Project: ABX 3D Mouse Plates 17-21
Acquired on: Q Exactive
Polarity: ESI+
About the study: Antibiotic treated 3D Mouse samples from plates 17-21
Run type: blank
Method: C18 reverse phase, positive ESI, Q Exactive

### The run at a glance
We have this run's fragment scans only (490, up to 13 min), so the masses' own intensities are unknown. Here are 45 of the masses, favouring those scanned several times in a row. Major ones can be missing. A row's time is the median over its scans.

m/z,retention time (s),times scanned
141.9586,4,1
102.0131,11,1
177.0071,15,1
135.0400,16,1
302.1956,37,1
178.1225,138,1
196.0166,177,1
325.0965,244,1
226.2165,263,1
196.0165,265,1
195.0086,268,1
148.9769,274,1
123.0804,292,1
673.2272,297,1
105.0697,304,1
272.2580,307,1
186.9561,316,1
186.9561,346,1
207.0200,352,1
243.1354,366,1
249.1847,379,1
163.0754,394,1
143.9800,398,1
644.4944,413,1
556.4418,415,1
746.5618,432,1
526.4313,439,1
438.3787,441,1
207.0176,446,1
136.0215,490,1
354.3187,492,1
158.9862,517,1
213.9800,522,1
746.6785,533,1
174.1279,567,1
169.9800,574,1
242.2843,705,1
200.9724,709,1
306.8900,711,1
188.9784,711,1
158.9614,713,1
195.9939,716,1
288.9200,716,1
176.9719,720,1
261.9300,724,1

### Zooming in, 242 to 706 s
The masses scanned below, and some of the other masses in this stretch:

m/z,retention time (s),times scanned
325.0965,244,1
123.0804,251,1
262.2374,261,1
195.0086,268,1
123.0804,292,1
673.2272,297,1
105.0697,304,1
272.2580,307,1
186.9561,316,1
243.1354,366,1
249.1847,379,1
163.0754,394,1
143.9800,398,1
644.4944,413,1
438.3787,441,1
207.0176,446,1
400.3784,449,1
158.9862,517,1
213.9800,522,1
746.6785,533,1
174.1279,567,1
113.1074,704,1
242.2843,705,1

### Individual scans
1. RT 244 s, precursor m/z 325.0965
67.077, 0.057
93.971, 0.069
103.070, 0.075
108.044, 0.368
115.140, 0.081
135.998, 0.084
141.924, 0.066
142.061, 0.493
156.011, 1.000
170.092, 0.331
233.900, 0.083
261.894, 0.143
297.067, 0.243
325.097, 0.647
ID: Likely formula C13H16N4O4S ([M+H]+, ion C13H17N4O4S+). Estimated probability 0.96.
Assigned peaks: 108.044: C6H6NO+ | 142.061: C5H8N3O2+ | 156.011: C6H6NO2S+ | 170.092: C7H12N3O2+ | 325.097: C13H17N4O4S+ (precursor)
Possible structures for C13H16N4O4S [M+H]+ (probability): 0.09 CCOc1nc(NS(=O)(=O)c2ccc(N)cc2)cc(OC)n1 (in silico) | 0.05 CCOc1cc(NS(=O)(=O)c2ccc(N)cc2)nc(OC)n1 (in silico) | 0.03 CCOc1cc(OC)nc(NS(=O)(=O)c2ccc(N)cc2)n1 (in silico) | 0.83 none of these

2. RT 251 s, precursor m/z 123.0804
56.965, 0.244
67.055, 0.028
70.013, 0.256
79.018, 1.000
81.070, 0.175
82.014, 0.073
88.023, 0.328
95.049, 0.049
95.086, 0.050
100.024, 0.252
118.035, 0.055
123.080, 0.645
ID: Likely formula C8H10O ([M+H]+, ion C8H11O+). Estimated probability 0.96.
Assigned peaks: 79.018: C5H3O+ | 81.070: C6H9+ | 95.049: C6H7O+ | 95.086: C7H11+ | 123.080: C8H11O+ (precursor)

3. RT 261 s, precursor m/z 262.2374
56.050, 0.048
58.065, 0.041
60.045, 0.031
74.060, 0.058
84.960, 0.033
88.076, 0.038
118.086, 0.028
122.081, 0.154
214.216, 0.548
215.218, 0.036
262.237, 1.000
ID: Composition C14H32NO3+; not identified further. Estimated probability 0.98.
Assigned peaks: 56.050: C3H6N+ | 58.065: C3H8N+ | 60.045: C2H6NO+ | 74.060: C3H8NO+ | 88.076: C4H10NO+ | 118.086: C5H12NO2+ | 122.081: C4H12NO3+ | 214.216: C13H28NO+ | 262.237: C14H32NO3+ (precursor)

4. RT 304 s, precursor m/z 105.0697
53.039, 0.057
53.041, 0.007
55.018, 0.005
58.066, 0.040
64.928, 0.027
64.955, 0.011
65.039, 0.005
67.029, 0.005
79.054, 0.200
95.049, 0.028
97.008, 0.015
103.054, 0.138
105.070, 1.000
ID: Composition C8H9+; not identified further. Estimated probability 1.00.
Assigned peaks: 53.039: C4H5+ | 79.054: C6H7+ | 105.070: C8H9+ (precursor)

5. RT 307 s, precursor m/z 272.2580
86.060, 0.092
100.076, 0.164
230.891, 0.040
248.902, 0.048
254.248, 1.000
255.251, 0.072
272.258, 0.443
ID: Likely formula C16H33NO2 ([M+H]+, ion C16H34NO2+). Estimated probability 0.81.
Assigned peaks: 86.060: C4H8NO+ | 100.076: C5H10NO+ | 254.248: C16H32NO+ | 272.258: C16H34NO2+ (precursor)
Possible structures for C16H33NO2 [M+H]+ (probability): 0.11 CCCCCCCCCCCCN1CCOC(O)C1 (in silico) | 0.89 none of these

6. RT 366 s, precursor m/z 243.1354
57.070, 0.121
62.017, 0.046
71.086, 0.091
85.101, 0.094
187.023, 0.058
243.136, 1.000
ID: Composition C14H20NaO2+; not identified further. This ion alone may not settle the call. Estimated probability 0.96.
Assigned peaks: 57.070: C4H9+ | 71.086: C5H11+ | 85.101: C6H13+ | 243.136: C14H20NaO2+ (precursor)

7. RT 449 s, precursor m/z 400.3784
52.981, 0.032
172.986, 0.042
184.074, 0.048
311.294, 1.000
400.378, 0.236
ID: Composition C24H50NO3+; not identified further. Estimated probability 0.98.
Assigned peaks: 311.294: C20H39O2+ | 400.378: C24H50NO3+ (precursor)

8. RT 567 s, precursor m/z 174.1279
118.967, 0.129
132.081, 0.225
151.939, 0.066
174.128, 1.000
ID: Likely formula C12H15N ([M+H]+, ion C12H16N+). Estimated probability 0.90.
Assigned peaks: 132.081: C9H10N+ | 174.128: C12H16N+ (precursor)

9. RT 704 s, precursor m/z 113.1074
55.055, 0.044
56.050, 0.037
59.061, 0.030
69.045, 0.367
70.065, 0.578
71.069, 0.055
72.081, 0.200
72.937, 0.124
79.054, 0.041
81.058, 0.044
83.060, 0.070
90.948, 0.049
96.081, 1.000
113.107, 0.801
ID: Likely formula C6H12N2 ([M+H]+, ion C6H13N2+). Estimated probability 0.97.
Assigned peaks: 55.055: C4H7+ | 69.045: C3H5N2+ | 70.065: C4H8N+ | 72.081: C4H10N+ | 83.060: C4H7N2+ | 96.081: C6H10N+ | 113.107: C6H13N2+ (precursor)
Possible structures for C6H12N2 [M+H]+ (probability): 0.06 2,4,5-trimethyl-2,3-dihydro-1H-imidazole, CC1=C(C)NC(C)N1 | 0.06 5,6-dimethyl-1,2,3,6-tetrahydropyrazine, CC1=NCCNC1C | 0.88 none of these

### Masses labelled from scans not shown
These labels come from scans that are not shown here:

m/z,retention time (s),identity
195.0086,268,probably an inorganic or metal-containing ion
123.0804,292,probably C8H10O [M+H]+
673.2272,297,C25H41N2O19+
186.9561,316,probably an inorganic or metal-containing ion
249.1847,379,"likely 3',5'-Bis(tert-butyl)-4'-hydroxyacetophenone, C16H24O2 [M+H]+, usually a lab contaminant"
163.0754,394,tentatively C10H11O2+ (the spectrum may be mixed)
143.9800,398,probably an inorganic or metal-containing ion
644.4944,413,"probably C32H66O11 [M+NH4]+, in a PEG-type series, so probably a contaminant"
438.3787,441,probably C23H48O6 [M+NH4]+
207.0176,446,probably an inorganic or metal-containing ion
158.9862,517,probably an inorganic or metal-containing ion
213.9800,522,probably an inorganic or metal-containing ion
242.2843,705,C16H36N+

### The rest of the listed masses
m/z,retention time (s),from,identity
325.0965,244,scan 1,probably C13H16N4O4S [M+H]+
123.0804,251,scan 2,probably C8H10O [M+H]+
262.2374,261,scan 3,C14H32NO3+
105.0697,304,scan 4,C8H9+
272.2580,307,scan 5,probably C16H33NO2 [M+H]+
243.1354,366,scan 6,probably C14H20NaO2+
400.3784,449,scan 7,C24H50NO3+
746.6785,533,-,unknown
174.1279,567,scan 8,probably C12H15N [M+H]+
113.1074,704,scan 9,probably C6H12N2 [M+H]+